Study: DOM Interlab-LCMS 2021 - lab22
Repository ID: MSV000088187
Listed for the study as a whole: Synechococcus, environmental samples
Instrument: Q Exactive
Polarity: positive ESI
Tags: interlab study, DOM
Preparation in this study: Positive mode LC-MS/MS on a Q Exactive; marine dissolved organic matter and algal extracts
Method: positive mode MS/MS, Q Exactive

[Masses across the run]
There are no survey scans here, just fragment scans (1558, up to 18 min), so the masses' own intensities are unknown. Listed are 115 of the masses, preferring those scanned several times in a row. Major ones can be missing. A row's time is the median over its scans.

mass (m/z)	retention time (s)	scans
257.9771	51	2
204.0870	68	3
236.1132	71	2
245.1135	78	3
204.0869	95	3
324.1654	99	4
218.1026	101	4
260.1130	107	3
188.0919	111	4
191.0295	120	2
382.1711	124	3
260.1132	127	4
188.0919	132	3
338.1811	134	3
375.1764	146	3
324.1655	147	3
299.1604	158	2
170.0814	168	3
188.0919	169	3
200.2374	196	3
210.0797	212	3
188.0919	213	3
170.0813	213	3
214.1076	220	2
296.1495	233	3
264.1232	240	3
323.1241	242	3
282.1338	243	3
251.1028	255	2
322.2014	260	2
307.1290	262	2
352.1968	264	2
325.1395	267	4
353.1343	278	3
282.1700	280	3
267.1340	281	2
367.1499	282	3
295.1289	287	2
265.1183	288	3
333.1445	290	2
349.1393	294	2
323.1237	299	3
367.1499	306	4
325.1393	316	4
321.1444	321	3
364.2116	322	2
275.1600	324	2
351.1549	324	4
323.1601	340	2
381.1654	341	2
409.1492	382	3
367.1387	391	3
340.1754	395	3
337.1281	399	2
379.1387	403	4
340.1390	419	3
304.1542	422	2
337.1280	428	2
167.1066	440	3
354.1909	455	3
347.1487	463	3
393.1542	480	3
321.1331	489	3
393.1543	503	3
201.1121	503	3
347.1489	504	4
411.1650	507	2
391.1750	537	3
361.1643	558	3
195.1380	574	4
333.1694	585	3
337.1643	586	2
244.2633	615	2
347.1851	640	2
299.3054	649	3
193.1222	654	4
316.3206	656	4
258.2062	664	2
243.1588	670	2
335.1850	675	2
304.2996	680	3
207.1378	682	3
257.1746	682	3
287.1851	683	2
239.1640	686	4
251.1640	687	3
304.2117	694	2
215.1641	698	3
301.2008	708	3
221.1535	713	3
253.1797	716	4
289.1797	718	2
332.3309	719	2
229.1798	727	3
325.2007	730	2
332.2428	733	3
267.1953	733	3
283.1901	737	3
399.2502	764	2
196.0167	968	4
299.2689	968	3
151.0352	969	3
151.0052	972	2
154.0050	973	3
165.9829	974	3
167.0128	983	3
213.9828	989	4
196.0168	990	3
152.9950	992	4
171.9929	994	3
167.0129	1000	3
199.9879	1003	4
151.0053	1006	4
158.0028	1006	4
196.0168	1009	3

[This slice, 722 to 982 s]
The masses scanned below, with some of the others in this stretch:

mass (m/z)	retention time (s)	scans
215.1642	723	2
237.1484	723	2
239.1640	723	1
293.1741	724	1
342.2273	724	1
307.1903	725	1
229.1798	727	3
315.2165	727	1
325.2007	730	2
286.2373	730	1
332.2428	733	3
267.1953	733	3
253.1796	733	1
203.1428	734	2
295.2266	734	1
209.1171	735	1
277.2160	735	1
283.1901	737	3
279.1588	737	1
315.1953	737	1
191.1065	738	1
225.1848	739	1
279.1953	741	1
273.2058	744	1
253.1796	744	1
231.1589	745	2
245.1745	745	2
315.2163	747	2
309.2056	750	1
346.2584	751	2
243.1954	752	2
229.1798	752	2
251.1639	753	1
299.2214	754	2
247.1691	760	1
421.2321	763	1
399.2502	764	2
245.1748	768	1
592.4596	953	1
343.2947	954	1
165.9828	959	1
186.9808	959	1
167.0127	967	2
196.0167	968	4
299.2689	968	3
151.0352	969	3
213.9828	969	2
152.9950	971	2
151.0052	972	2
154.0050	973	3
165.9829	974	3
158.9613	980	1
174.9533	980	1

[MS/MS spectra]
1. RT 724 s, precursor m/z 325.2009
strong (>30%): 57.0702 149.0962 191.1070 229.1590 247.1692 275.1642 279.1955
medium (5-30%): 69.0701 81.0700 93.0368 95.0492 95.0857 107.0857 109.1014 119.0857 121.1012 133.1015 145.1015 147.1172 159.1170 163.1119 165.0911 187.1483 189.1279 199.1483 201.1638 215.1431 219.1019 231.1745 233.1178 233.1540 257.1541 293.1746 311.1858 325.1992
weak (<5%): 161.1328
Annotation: Composition C18H29O5+; not identified further.
Peaks: 57.0702 C4H9+; 69.0701 C5H9+; 81.0700 C6H9+; 95.0492 C6H7O+; 95.0857 C7H11+; 107.0857 C8H11+; 109.1014 C8H13+; 119.0857 C9H11+; 121.1012 C9H13+; 133.1015 C10H13+; 145.1015 C11H13+; 147.1172 C11H15+; 149.0962 C10H13O+; 159.1170 C12H15+; 161.1328 C12H17+; 163.1119 C11H15O+; 165.0911 C10H13O2+; 187.1483 C14H19+; 189.1279 C13H17O+; 191.1070 C12H15O2+; 199.1483 C15H19+; 201.1638 C15H21+; 215.1431 C15H19O+; 229.1590 C16H21O+; 231.1745 C16H23O+ (loss of C2H6O4); 233.1540 C15H21O2+ (loss of C3H8O3); 247.1692 C16H23O2+ (loss of C2H6O3); 257.1541 C17H21O2+; 275.1642 C17H23O3+; 279.1955 C17H27O3+ (loss of CH2O2); 293.1746 C17H25O4+ (loss of CH4O); 311.1858 C17H27O5+ (loss of CH2); 325.1992 C18H29O5+ precursor

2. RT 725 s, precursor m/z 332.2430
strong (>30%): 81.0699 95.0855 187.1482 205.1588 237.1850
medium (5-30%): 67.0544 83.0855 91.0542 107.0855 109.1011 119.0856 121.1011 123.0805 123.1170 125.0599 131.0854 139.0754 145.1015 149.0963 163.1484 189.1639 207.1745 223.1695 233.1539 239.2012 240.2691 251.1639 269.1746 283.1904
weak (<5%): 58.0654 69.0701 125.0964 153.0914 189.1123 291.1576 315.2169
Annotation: Composition C17H34NO5+; not identified further.
Peaks: 67.0544 C5H7+; 69.0701 C5H9+; 81.0699 C6H9+; 83.0855 C6H11+; 91.0542 C7H7+; 95.0855 C7H11+; 107.0855 C8H11+; 109.1011 C8H13+; 119.0856 C9H11+; 121.1011 C9H13+; 123.0805 C8H11O+; 123.1170 C9H15+; 125.0599 C7H9O2+; 125.0964 C8H13O+; 131.0854 C10H11+; 139.0754 C8H11O2+; 145.1015 C11H13+; 149.0963 C10H13O+; 153.0914 C9H13O2+; 163.1484 C12H19+; 187.1482 C14H19+; 189.1123 C9H17O4+; 189.1639 C14H21+; 205.1588 C14H21O+; 207.1745 C14H23O+; 223.1695 C14H23O2+; 233.1539 C15H21O2+; 237.1850 C15H25O2+; 239.2012 C15H27O2+ (loss of C2H7NO3); 251.1639 C15H23O3+; 269.1746 C15H25O4+; 283.1904 C16H27O4+; 315.2169 C17H31O5+ (loss of NH3)

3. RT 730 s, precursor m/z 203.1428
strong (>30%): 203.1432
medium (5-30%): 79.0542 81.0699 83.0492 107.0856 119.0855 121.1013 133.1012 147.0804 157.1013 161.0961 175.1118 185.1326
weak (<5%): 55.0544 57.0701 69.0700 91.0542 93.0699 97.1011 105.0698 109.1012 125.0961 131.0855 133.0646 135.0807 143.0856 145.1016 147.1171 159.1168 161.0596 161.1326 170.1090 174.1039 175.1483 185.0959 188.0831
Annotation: Composition C14H19O+; not identified further.
Peaks: 55.0544 C4H7+; 57.0701 C4H9+; 69.0700 C5H9+; 79.0542 C6H7+; 81.0699 C6H9+; 83.0492 C5H7O+; 91.0542 C7H7+; 93.0699 C7H9+; 97.1011 C7H13+; 105.0698 C8H9+ (loss of C6H10O); 107.0856 C8H11+ (loss of C6H8O); 109.1012 C8H13+ (loss of C6H6O); 119.0855 C9H11+ (loss of C5H8O); 121.1013 C9H13+ (loss of C5H6O); 125.0961 C8H13O+ (loss of C6H6); 131.0855 C10H11+ (loss of C4H8O); 133.0646 C9H9O+ (loss of C5H10); 133.1012 C10H13+ (loss of C4H6O); 135.0807 C9H11O+ (loss of C5H8); 143.0856 C11H11+ (loss of C3H8O); 145.1016 C11H13+ (loss of C3H6O); 147.0804 C10H11O+ (loss of C4H8); 147.1171 C11H15+ (loss of C3H4O); 157.1013 C12H13+ (loss of C2H6O); 159.1168 C12H15+ (loss of C2H4O); 161.0961 C11H13O+ (loss of C3H6); 161.1326 C12H17+ (loss of C2H2O); 170.1090 C13H14+•; 175.1118 C12H15O+ (loss of C2H4); 175.1483 C13H19+ (loss of CO); 185.1326 C14H17+ (loss of H2O); 203.1432 C14H19O+ precursor

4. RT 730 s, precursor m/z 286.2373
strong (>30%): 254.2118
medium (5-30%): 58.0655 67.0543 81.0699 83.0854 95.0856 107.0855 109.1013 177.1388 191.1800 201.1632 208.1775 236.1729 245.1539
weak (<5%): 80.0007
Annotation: Composition C16H32NO3+; not identified further.
Peaks: 58.0655 C3H8N+; 67.0543 C5H7+; 81.0699 C6H9+; 83.0854 C6H11+; 95.0856 C7H11+; 107.0855 C8H11+; 109.1013 C8H13+; 191.1800 C14H23+; 201.1632 C15H21+; 254.2118 C15H28NO2+ (loss of CH4O)

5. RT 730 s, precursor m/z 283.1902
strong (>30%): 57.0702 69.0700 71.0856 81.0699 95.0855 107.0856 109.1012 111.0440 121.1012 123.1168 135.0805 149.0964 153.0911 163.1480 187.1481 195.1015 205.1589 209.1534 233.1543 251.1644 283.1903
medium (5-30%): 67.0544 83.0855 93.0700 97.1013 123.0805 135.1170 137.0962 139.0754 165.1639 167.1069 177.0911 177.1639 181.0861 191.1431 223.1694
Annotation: Composition C16H27O4+; not identified further.
Peaks: 57.0702 C4H9+; 67.0544 C5H7+; 69.0700 C5H9+; 71.0856 C5H11+; 81.0699 C6H9+; 83.0855 C6H11+; 93.0700 C7H9+; 95.0855 C7H11+; 97.1013 C7H13+; 107.0856 C8H11+; 109.1012 C8H13+; 111.0440 C6H7O2+; 121.1012 C9H13+; 123.0805 C8H11O+; 123.1168 C9H15+; 135.0805 C9H11O+; 135.1170 C10H15+; 137.0962 C9H13O+; 139.0754 C8H11O2+; 149.0964 C10H13O+; 153.0911 C9H13O2+; 163.1480 C12H19+; 165.1639 C12H21+; 167.1069 C10H15O2+; 177.1639 C13H21+; 181.0861 C10H13O3+; 187.1481 C14H19+; 191.1431 C13H19O+ (loss of C3H8O3); 195.1015 C11H15O3+ (loss of C5H12O); 205.1589 C14H21O+ (loss of C2H6O3); 209.1534 C13H21O2+ (loss of C3H6O2); 223.1694 C14H23O2+ (loss of C2H4O2); 233.1543 C15H21O2+; 251.1644 C15H23O3+ (loss of CH4O); 283.1903 C16H27O4+ precursor

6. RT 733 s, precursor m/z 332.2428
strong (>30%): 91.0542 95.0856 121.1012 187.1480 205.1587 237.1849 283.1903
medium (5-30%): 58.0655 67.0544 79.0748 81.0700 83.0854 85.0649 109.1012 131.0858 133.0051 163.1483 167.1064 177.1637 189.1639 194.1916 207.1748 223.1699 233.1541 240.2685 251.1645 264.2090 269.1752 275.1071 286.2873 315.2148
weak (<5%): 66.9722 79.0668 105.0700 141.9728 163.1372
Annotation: Composition C17H34NO5+; not identified further.
Peaks: 67.0544 C5H7+; 81.0700 C6H9+; 83.0854 C6H11+; 85.0649 C5H9O+; 91.0542 C7H7+; 95.0856 C7H11+; 105.0700 C8H9+; 109.1012 C8H13+; 121.1012 C9H13+; 131.0858 C10H11+; 163.1483 C12H19+; 167.1064 C10H15O2+; 177.1637 C13H21+; 187.1480 C14H19+; 189.1639 C14H21+; 205.1587 C14H21O+; 207.1748 C14H23O+; 223.1699 C14H23O2+; 233.1541 C15H21O2+; 237.1849 C15H25O2+; 251.1645 C15H23O3+; 269.1752 C15H25O4+; 283.1903 C16H27O4+

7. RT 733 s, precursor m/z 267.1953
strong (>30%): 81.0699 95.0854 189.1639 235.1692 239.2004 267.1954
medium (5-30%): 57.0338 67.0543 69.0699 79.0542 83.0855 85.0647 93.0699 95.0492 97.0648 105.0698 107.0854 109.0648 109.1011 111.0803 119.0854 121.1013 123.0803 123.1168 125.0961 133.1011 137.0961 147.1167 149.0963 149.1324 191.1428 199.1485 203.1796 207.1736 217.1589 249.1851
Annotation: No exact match. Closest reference: Methyl jasmonate, CCC=CCC1C(=O)CCC1CC(=O)OC ([M+H]+ 225.1485), shifted by +42.0470 (+C3H6). Likely C16H26O3, observed as [M+H]+. The link is tentative.
Peaks: 57.0338 C3H5O+; 67.0543 C5H7+; 69.0699 C5H9+; 79.0542 C6H7+; 81.0699 C6H9+; 83.0855 C6H11+; 85.0647 C5H9O+; 93.0699 C7H9+; 95.0492 C6H7O+; 95.0854 C7H11+; 97.0648 C6H9O+; 105.0698 C8H9+; 107.0854 C8H11+; 109.0648 C7H9O+; 109.1011 C8H13+; 111.0803 C7H11O+; 119.0854 C9H11+; 121.1013 C9H13+; 123.0803 C8H11O+; 123.1168 C9H15+; 125.0961 C8H13O+; 133.1011 C10H13+; 137.0961 C9H13O+; 147.1167 C11H15+; 149.0963 C10H13O+; 149.1324 C11H17+; 189.1639 C14H21+ (loss of C2H6O3); 191.1428 C13H19O+ (loss of C3H8O2); 203.1796 C15H23+ (loss of CH2O2 + H2O); 207.1736 C14H23O+ (loss of C2H4O2); 217.1589 C15H21O+; 235.1692 C15H23O2+ (loss of CH4O); 249.1851 C16H25O2+ (loss of H2O); 267.1954 C16H27O3+ precursor

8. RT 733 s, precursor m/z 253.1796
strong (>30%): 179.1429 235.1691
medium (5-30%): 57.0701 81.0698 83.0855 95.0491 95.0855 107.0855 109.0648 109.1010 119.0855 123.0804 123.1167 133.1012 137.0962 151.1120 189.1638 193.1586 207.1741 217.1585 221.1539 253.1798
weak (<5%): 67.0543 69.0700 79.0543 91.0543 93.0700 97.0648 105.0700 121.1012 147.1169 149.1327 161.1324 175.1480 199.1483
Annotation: Composition C15H25O3+; not identified further.
Peaks: 57.0701 C4H9+; 67.0543 C5H7+; 69.0700 C5H9+; 79.0543 C6H7+; 81.0698 C6H9+; 83.0855 C6H11+; 93.0700 C7H9+; 95.0491 C6H7O+; 95.0855 C7H11+; 97.0648 C6H9O+; 105.0700 C8H9+; 107.0855 C8H11+; 109.0648 C7H9O+; 109.1010 C8H13+; 119.0855 C9H11+; 121.1012 C9H13+; 123.0804 C8H11O+; 123.1167 C9H15+; 133.1012 C10H13+; 137.0962 C9H13O+; 151.1120 C10H15O+; 161.1324 C12H17+ (loss of C3H8O3); 175.1480 C13H19+ (loss of C2H6O3); 179.1429 C12H19O+ (loss of C3H6O2); 189.1638 C14H21+ (loss of CH2O2 + H2O); 193.1586 C13H21O+ (loss of C2H4O2); 199.1483 C15H19+ (loss of 3 H2O); 207.1741 C14H23O+ (loss of CH2O2); 217.1585 C15H21O+ (loss of 2 H2O); 221.1539 C14H21O2+ (loss of CH4O); 235.1691 C15H23O2+ (loss of H2O); 253.1798 C15H25O3+ precursor

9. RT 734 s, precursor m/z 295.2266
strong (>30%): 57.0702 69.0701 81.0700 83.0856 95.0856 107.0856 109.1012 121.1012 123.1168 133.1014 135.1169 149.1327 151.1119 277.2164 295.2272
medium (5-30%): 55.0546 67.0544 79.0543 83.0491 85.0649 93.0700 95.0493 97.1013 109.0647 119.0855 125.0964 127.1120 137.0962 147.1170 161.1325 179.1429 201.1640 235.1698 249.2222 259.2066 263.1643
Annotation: Composition C18H31O3+; not identified further.
Peaks: 55.0546 C4H7+; 57.0702 C4H9+; 67.0544 C5H7+; 69.0701 C5H9+; 79.0543 C6H7+; 81.0700 C6H9+; 83.0491 C5H7O+; 83.0856 C6H11+; 85.0649 C5H9O+; 93.0700 C7H9+; 95.0493 C6H7O+; 95.0856 C7H11+; 97.1013 C7H13+; 107.0856 C8H11+; 109.0647 C7H9O+; 109.1012 C8H13+; 119.0855 C9H11+; 121.1012 C9H13+; 123.1168 C9H15+; 125.0964 C8H13O+; 127.1120 C8H15O+; 133.1014 C10H13+; 135.1169 C10H15+; 137.0962 C9H13O+; 147.1170 C11H15+; 149.1327 C11H17+; 151.1119 C10H15O+; 161.1325 C12H17+; 179.1429 C12H19O+; 201.1640 C15H21+; 235.1698 C15H23O2+ (loss of C3H8O); 249.2222 C17H29O+ (loss of CH2O2); 259.2066 C18H27O+ (loss of 2 H2O); 277.2164 C18H29O2+ (loss of H2O); 295.2272 C18H31O3+ precursor

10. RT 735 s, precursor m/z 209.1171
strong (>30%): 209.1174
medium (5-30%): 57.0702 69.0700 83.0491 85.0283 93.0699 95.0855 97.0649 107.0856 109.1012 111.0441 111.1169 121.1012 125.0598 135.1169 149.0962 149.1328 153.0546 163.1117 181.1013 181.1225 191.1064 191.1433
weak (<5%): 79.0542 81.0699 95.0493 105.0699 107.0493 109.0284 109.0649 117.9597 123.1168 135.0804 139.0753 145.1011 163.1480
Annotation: Composition C12H17O3+; not identified further.
Peaks: 57.0702 C4H9+; 69.0700 C5H9+; 79.0542 C6H7+; 81.0699 C6H9+; 83.0491 C5H7O+; 85.0283 C4H5O2+; 93.0699 C7H9+; 95.0493 C6H7O+; 95.0855 C7H11+; 97.0649 C6H9O+; 105.0699 C8H9+; 107.0493 C7H7O+; 107.0856 C8H11+; 109.0284 C6H5O2+; 109.0649 C7H9O+; 109.1012 C8H13+; 111.0441 C6H7O2+ (loss of C6H10O); 111.1169 C8H15+ (loss of C4H2O3); 121.1012 C9H13+ (loss of C3H4O3); 123.1168 C9H15+ (loss of C3H2O3); 125.0598 C7H9O2+ (loss of C5H8O); 135.0804 C9H11O+ (loss of C3H6O2); 135.1169 C10H15+ (loss of C2H2O3); 139.0753 C8H11O2+ (loss of C4H6O); 145.1011 C11H13+ (loss of CH2O2 + H2O); 149.0962 C10H13O+ (loss of C2H4O2); 153.0546 C8H9O3+ (loss of C4H8); 163.1117 C11H15O+ (loss of CH2O2); 181.1225 C11H17O2+ (loss of CO); 191.1064 C12H15O2+ (loss of H2O); 209.1174 C12H17O3+ precursor

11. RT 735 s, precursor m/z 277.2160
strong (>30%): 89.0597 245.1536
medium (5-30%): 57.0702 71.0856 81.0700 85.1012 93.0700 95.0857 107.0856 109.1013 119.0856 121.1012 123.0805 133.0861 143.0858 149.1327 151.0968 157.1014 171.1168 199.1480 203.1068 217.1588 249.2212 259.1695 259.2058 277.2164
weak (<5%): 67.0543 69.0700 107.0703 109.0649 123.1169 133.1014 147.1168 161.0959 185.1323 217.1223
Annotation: Composition C18H29O2+; not identified further.
Peaks: 57.0702 C4H9+; 67.0543 C5H7+; 69.0700 C5H9+; 71.0856 C5H11+; 81.0700 C6H9+; 85.1012 C6H13+; 93.0700 C7H9+; 95.0857 C7H11+; 107.0856 C8H11+; 109.0649 C7H9O+; 109.1013 C8H13+; 119.0856 C9H11+; 121.1012 C9H13+; 123.0805 C8H11O+; 123.1169 C9H15+; 133.1014 C10H13+; 143.0858 C11H11+; 147.1168 C11H15+; 149.1327 C11H17+; 199.1480 C15H19+; 217.1588 C15H21O+ (loss of C3H8O); 249.2212 C17H29O+ (loss of CO); 259.2058 C18H27O+ (loss of H2O); 277.2164 C18H29O2+ precursor

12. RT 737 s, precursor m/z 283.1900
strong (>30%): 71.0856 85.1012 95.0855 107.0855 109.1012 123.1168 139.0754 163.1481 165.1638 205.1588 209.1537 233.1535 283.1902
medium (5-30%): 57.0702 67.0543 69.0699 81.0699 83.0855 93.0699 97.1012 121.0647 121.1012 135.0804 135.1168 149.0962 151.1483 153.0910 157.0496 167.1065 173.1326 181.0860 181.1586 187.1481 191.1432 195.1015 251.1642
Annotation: Composition C16H27O4+; not identified further.
Peaks: 57.0702 C4H9+; 67.0543 C5H7+; 69.0699 C5H9+; 71.0856 C5H11+; 81.0699 C6H9+; 83.0855 C6H11+; 85.1012 C6H13+; 93.0699 C7H9+; 95.0855 C7H11+; 97.1012 C7H13+; 107.0855 C8H11+; 109.1012 C8H13+; 121.0647 C8H9O+; 121.1012 C9H13+; 123.1168 C9H15+; 135.0804 C9H11O+; 135.1168 C10H15+; 139.0754 C8H11O2+; 149.0962 C10H13O+; 151.1483 C11H19+; 153.0910 C9H13O2+; 157.0496 C7H9O4+; 163.1481 C12H19+; 165.1638 C12H21+; 167.1065 C10H15O2+; 173.1326 C13H17+; 181.0860 C10H13O3+; 181.1586 C12H21O+; 187.1481 C14H19+; 191.1432 C13H19O+ (loss of C3H8O3); 195.1015 C11H15O3+ (loss of C5H12O); 205.1588 C14H21O+ (loss of C2H6O3); 209.1537 C13H21O2+ (loss of C3H6O2); 233.1535 C15H21O2+; 251.1642 C15H23O3+ (loss of CH4O); 283.1902 C16H27O4+ precursor

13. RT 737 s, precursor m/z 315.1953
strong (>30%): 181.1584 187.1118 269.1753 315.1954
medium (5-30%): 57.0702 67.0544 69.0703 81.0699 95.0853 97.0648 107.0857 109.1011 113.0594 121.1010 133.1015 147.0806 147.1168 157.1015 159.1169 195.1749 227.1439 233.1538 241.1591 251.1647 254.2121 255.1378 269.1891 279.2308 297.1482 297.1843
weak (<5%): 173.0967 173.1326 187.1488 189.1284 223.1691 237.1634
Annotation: Composition C20H27O3+; not identified further.
Chance of each structure: 27% CC(C)c1ccc2c(c1)C(=O)CC1C(C)(C(=O)O)CCCC21C as [M+H]+; 10% CC(C)c1ccc2c(c1)C(OO)CC1C(C)(C(=O)O)CCCC21C as [M+H-H2O]+; 9% CC(C)(O)c1ccc2c(c1)C(O)CC1C(C)(C(=O)O)CCCC21C as [M+H-H2O]+; 54% not listed
Peaks: 57.0702 C4H9+; 67.0544 C5H7+; 69.0703 C5H9+; 81.0699 C6H9+; 95.0853 C7H11+; 97.0648 C6H9O+; 107.0857 C8H11+; 109.1011 C8H13+; 113.0594 C6H9O2+; 121.1010 C9H13+; 133.1015 C10H13+; 147.0806 C10H11O+; 147.1168 C11H15+; 157.1015 C12H13+; 159.1169 C12H15+; 173.0967 C12H13O+; 173.1326 C13H17+; 181.1584 C12H21O+; 187.1118 C13H15O+; 187.1488 C14H19+; 195.1749 C13H23O+; 223.1691 C14H23O2+ (loss of C6H4O); 227.1439 C16H19O+ (loss of C4H8O2); 233.1538 C15H21O2+ (loss of C5H6O); 237.1634 C18H21+ (loss of C2H6O3); 241.1591 C17H21O+ (loss of C3H6O2); 251.1647 C15H23O3+ (loss of C5H4); 255.1378 C17H19O2+ (loss of C3H8O); 269.1891 C19H25O+ (loss of CH2O2); 297.1843 C20H25O2+ (loss of H2O); 315.1954 C20H27O3+ precursor

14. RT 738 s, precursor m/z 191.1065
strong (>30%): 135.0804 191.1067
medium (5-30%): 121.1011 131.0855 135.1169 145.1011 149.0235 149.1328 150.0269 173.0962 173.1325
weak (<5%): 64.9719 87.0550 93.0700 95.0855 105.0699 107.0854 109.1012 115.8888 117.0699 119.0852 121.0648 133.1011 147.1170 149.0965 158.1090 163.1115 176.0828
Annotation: Composition C12H15O2+; not identified further.
Peaks: 93.0700 C7H9+ (loss of C5H6O2); 95.0855 C7H11+ (loss of C5H4O2); 105.0699 C8H9+ (loss of C4H6O2); 107.0854 C8H11+ (loss of C4H4O2); 109.1012 C8H13+ (loss of C4H2O2); 117.0699 C9H9+ (loss of C3H6O2); 119.0852 C9H11+ (loss of C3H4O2); 121.0648 C8H9O+ (loss of C4H6O); 121.1011 C9H13+ (loss of C3H2O2); 131.0855 C10H11+ (loss of C2H4O2); 133.1011 C10H13+ (loss of C2H2O2); 135.0804 C9H11O+ (loss of C3H4O); 135.1169 C10H15+ (loss of C2O2); 145.1011 C11H13+ (loss of CH2O2); 147.1170 C11H15+ (loss of CO2); 149.0965 C10H13O+ (loss of C2H2O); 163.1115 C11H15O+ (loss of CO); 173.0962 C12H13O+ (loss of H2O); 191.1067 C12H15O2+ precursor

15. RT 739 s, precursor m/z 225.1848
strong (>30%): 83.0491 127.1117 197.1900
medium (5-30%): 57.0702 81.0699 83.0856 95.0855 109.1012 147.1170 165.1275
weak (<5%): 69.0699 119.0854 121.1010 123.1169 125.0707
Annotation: Composition C14H25O2+; not identified further.
Peaks: 57.0702 C4H9+; 81.0699 C6H9+; 83.0491 C5H7O+; 83.0856 C6H11+; 95.0855 C7H11+; 109.1012 C8H13+; 127.1117 C8H15O+ (loss of C6H10O); 147.1170 C11H15+; 165.1275 C11H17O+ (loss of C3H8O); 197.1900 C13H25O+ (loss of CO)

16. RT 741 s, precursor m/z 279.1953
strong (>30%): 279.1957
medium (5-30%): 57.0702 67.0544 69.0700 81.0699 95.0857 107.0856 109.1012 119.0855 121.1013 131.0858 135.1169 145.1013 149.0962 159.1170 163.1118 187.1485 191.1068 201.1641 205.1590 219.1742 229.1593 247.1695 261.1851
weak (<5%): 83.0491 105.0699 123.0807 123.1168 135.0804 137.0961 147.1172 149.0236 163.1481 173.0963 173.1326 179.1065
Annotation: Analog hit: Methyl jasmonate | CCC=CCC1C(=O)CCC1CC(=O)OC | [M+H]+ | delta +54.0470 | +C4H6. So [M+H]+ of C17H26O3. Treat the relationship as a lead only.
Peaks: 57.0702 C4H9+; 67.0544 C5H7+; 69.0700 C5H9+; 81.0699 C6H9+; 83.0491 C5H7O+; 95.0857 C7H11+; 105.0699 C8H9+; 107.0856 C8H11+; 109.1012 C8H13+; 119.0855 C9H11+; 121.1013 C9H13+; 123.0807 C8H11O+; 123.1168 C9H15+; 131.0858 C10H11+; 135.1169 C10H15+; 137.0961 C9H13O+; 145.1013 C11H13+; 147.1172 C11H15+; 149.0962 C10H13O+; 159.1170 C12H15+; 163.1118 C11H15O+; 163.1481 C12H19+; 173.1326 C13H17+; 187.1485 C14H19+ (loss of C3H8O3); 191.1068 C12H15O2+ (loss of C5H12O); 201.1641 C15H21+ (loss of C2H6O3); 205.1590 C14H21O+ (loss of C3H6O2); 219.1742 C15H23O+ (loss of C2H4O2); 229.1593 C16H21O+; 247.1695 C16H23O2+ (loss of CH4O); 261.1851 C17H25O2+ (loss of H2O); 279.1957 C17H27O3+ precursor

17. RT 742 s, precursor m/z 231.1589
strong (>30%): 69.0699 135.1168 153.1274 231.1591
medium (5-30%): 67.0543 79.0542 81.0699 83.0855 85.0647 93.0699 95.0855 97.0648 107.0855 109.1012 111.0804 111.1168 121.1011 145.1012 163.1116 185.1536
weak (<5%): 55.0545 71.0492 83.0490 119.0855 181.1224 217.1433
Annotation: Composition C12H23O4+; not identified further.
Peaks: 67.0543 C5H7+; 69.0699 C5H9+; 71.0492 C4H7O+; 79.0542 C6H7+; 81.0699 C6H9+; 83.0490 C5H7O+; 83.0855 C6H11+; 85.0647 C5H9O+; 93.0699 C7H9+; 95.0855 C7H11+; 97.0648 C6H9O+; 107.0855 C8H11+; 109.1012 C8H13+; 111.0804 C7H11O+; 111.1168 C8H15+; 121.1011 C9H13+; 135.1168 C10H15+; 145.1012 C11H13+; 153.1274 C10H17O+ (loss of C2H6O3); 163.1116 C11H15O+; 181.1224 C11H17O2+; 185.1536 C11H21O2+ (loss of CH2O2); 231.1591 C12H23O4+ precursor

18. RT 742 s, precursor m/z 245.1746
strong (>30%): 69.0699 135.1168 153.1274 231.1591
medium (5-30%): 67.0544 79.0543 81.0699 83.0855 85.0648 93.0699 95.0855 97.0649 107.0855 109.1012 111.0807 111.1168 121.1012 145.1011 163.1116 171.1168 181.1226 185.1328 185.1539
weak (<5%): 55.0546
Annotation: C13H25O4+; most likely C13H24O4 as [M+H]+. No structure assigned. Class: Fatty Acyls.
Chance of each structure for C13H24O4 [M+H]+: 14% Dimethyl undecanedioate, COC(=O)CCCCCCCCCC(=O)OC; 4% 12-methoxy-12-oxododecanoic acid, COC(=O)CCCCCCCCCCC(=O)O; 82% not listed
Peaks: 67.0544 C5H7+; 69.0699 C5H9+; 79.0543 C6H7+; 81.0699 C6H9+; 83.0855 C6H11+; 85.0648 C5H9O+; 93.0699 C7H9+; 95.0855 C7H11+; 97.0649 C6H9O+; 107.0855 C8H11+; 109.1012 C8H13+; 111.0807 C7H11O+; 111.1168 C8H15+; 121.1012 C9H13+; 135.1168 C10H15+; 145.1011 C11H13+; 153.1274 C10H17O+ (loss of C3H8O3); 163.1116 C11H15O+; 181.1226 C11H17O2+; 185.1539 C11H21O2+ (loss of C2H4O2); 231.1591 C12H23O4+ (loss of CH2)

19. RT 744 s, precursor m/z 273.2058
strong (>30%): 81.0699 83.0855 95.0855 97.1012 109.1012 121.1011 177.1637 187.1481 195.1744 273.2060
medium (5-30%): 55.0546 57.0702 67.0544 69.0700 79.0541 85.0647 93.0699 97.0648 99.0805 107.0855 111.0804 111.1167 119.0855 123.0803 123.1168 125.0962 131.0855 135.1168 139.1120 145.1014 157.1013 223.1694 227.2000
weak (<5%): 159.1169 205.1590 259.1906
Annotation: C15H29O4+; most likely C15H28O4 as [M+H]+. No structure assigned. Class: Fatty Acyls.
Chance of each structure for C15H28O4 [M+H]+: 43% 14-methoxy-14-oxotetradecanoic acid, COC(=O)CCCCCCCCCCCCC(=O)O; 6% Pentadecanedioic acid, O=C(O)CCCCCCCCCCCCCC(=O)O; 51% not listed
Peaks: 55.0546 C4H7+; 57.0702 C4H9+; 67.0544 C5H7+; 69.0700 C5H9+; 79.0541 C6H7+; 81.0699 C6H9+; 83.0855 C6H11+; 85.0647 C5H9O+; 93.0699 C7H9+; 95.0855 C7H11+; 97.0648 C6H9O+; 97.1012 C7H13+; 99.0805 C6H11O+; 107.0855 C8H11+; 109.1012 C8H13+; 111.0804 C7H11O+; 111.1167 C8H15+; 119.0855 C9H11+; 121.1011 C9H13+; 123.0803 C8H11O+; 123.1168 C9H15+; 125.0962 C8H13O+; 131.0855 C10H11+; 135.1168 C10H15+; 139.1120 C9H15O+; 145.1014 C11H13+; 157.1013 C12H13+; 159.1169 C12H15+; 177.1637 C13H21+; 187.1481 C14H19+; 195.1744 C13H23O+ (loss of C2H6O3); 205.1590 C14H21O+; 223.1694 C14H23O2+; 227.2000 C14H27O2+ (loss of CH2O2); 259.1906 C14H27O4+ (loss of CH2); 273.2060 C15H29O4+ precursor

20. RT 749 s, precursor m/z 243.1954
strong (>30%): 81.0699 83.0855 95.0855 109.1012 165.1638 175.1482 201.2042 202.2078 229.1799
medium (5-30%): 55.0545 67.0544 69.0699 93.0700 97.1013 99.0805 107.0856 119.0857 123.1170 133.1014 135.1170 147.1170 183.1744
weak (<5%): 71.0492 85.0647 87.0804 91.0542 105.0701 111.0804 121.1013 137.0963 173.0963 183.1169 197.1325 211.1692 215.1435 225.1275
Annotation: C14H27O3+; most likely C14H26O3 as [M+H]+. No structure assigned.
Chance of each structure for C14H26O3 [M+H]+: 13% methyl 11-oxotridecanoate, CCC(=O)CCCCCCCCCC(=O)OC; 87% not listed
Peaks: 55.0545 C4H7+; 67.0544 C5H7+; 69.0699 C5H9+; 81.0699 C6H9+; 83.0855 C6H11+; 93.0700 C7H9+; 95.0855 C7H11+; 97.1013 C7H13+; 99.0805 C6H11O+; 105.0701 C8H9+; 107.0856 C8H11+; 109.1012 C8H13+; 119.0857 C9H11+; 121.1013 C9H13+; 123.1170 C9H15+; 133.1014 C10H13+; 147.1170 C11H15+; 165.1638 C12H21+ (loss of C2H6O3); 175.1482 C13H19+; 183.1744 C12H23O+ (loss of C2H4O2); 229.1799 C13H25O3+ (loss of CH2)

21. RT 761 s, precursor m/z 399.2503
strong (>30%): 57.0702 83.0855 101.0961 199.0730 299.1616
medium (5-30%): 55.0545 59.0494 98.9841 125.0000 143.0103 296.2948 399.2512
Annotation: Best structure, with high confidence: Tri(butoxyethyl)phosphate, CCCCOCCOP(=O)(OCCOCCCC)OCCOCCCC (C18H39O7P, [M+H]+).
Chance of each structure for C18H39O7P [M+H]+: 97% Tri(butoxyethyl)phosphate, CCCCOCCOP(=O)(OCCOCCCC)OCCOCCCC; 3% not listed
Peaks: 55.0545 C4H7+; 57.0702 C4H9+ (*CCCC); 59.0494 C3H7O+; 83.0855 C6H11+; 98.9841 H4O4P+; 101.0961 C6H13O+ (*CCOCCCC); 125.0000 C2H6O4P+; 143.0103 C2H8O5P+; 199.0730 C6H16O5P+; 299.1616 C12H28O6P+ (*OP(=O)(OCCOCCCC)OCCOCCCC); 399.2512 C18H40O7P+ precursor

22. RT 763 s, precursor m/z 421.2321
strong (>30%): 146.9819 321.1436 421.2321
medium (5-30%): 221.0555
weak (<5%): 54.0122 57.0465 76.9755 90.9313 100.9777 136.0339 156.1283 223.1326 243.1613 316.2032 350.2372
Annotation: Elutes with scan 21, and together they fit one molecule, C18H39O7P, as [M+H]+ there and [M+Na]+ here. Tentatively Tri(butoxyethyl)phosphate, CCCCOCCOP(=O)(OCCOCCCC)OCCOCCCC (C18H39O7P, [M+Na]+).
Chance of each structure for C18H39O7P [M+Na]+: 61% Tri(butoxyethyl)phosphate, CCCCOCCOP(=O)(OCCOCCCC)OCCOCCCC; 39% not listed
Peaks: 146.9819 C2H5NaO4P+; 221.0555 C6H15NaO5P+; 223.1326 C13H19O3+; 321.1436 C12H27NaO6P+; 421.2321 C18H39NaO7P+ precursor

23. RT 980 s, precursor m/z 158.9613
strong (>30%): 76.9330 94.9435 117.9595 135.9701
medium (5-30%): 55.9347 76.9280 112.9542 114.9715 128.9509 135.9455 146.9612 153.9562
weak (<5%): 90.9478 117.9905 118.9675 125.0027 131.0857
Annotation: Likely salt cluster ion.

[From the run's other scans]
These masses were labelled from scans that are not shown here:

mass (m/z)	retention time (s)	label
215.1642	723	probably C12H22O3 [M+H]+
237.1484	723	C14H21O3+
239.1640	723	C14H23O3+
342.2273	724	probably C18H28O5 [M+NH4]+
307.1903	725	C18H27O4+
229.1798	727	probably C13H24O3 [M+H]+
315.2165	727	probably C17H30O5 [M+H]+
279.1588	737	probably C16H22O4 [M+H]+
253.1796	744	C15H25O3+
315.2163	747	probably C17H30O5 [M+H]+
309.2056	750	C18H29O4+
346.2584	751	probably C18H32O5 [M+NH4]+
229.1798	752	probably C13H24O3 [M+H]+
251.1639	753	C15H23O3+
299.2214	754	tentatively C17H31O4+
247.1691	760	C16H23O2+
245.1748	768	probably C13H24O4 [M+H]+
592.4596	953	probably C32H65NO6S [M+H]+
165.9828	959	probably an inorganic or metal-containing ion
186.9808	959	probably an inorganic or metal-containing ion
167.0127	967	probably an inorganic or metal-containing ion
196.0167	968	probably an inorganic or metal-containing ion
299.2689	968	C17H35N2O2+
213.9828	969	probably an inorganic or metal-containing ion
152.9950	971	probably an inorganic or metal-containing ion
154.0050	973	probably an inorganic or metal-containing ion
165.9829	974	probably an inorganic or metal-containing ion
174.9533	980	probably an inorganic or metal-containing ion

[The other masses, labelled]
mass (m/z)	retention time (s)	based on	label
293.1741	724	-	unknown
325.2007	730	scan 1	C18H29O5+
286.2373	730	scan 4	C16H32NO3+
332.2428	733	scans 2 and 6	C17H34NO5+
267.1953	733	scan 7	probably C16H26O3 [M+H]+
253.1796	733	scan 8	C15H25O3+
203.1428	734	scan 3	C14H19O+
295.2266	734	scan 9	C18H31O3+
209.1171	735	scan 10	C12H17O3+
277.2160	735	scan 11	C18H29O2+
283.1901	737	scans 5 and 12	C16H27O4+
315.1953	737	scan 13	C20H27O3+
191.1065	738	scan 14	C12H15O2+
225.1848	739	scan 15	C14H25O2+
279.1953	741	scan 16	probably C17H26O3 [M+H]+
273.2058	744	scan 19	probably C15H28O4 [M+H]+
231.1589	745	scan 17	C12H23O4+
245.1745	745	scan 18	probably C13H24O4 [M+H]+
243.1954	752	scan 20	probably C14H26O3 [M+H]+
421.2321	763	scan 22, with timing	probably [M+Na]+ of the molecule that gives 399.2502 (Tri(butoxyethyl)phosphate), usually a lab contaminant
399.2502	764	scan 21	Tri(butoxyethyl)phosphate, C18H39O7P [M+H]+, usually a lab contaminant
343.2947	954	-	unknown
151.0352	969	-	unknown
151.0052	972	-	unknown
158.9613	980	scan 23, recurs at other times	probably a salt cluster ion (perhaps background, or a peak's tail)

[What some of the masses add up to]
- At 764 s, 2 masses probably come from one molecule, Tri(butoxyethyl)phosphate (C18H39O7P), usually a lab contaminant: 399.2502 [M+H]+ and 421.2321 [M+Na]+.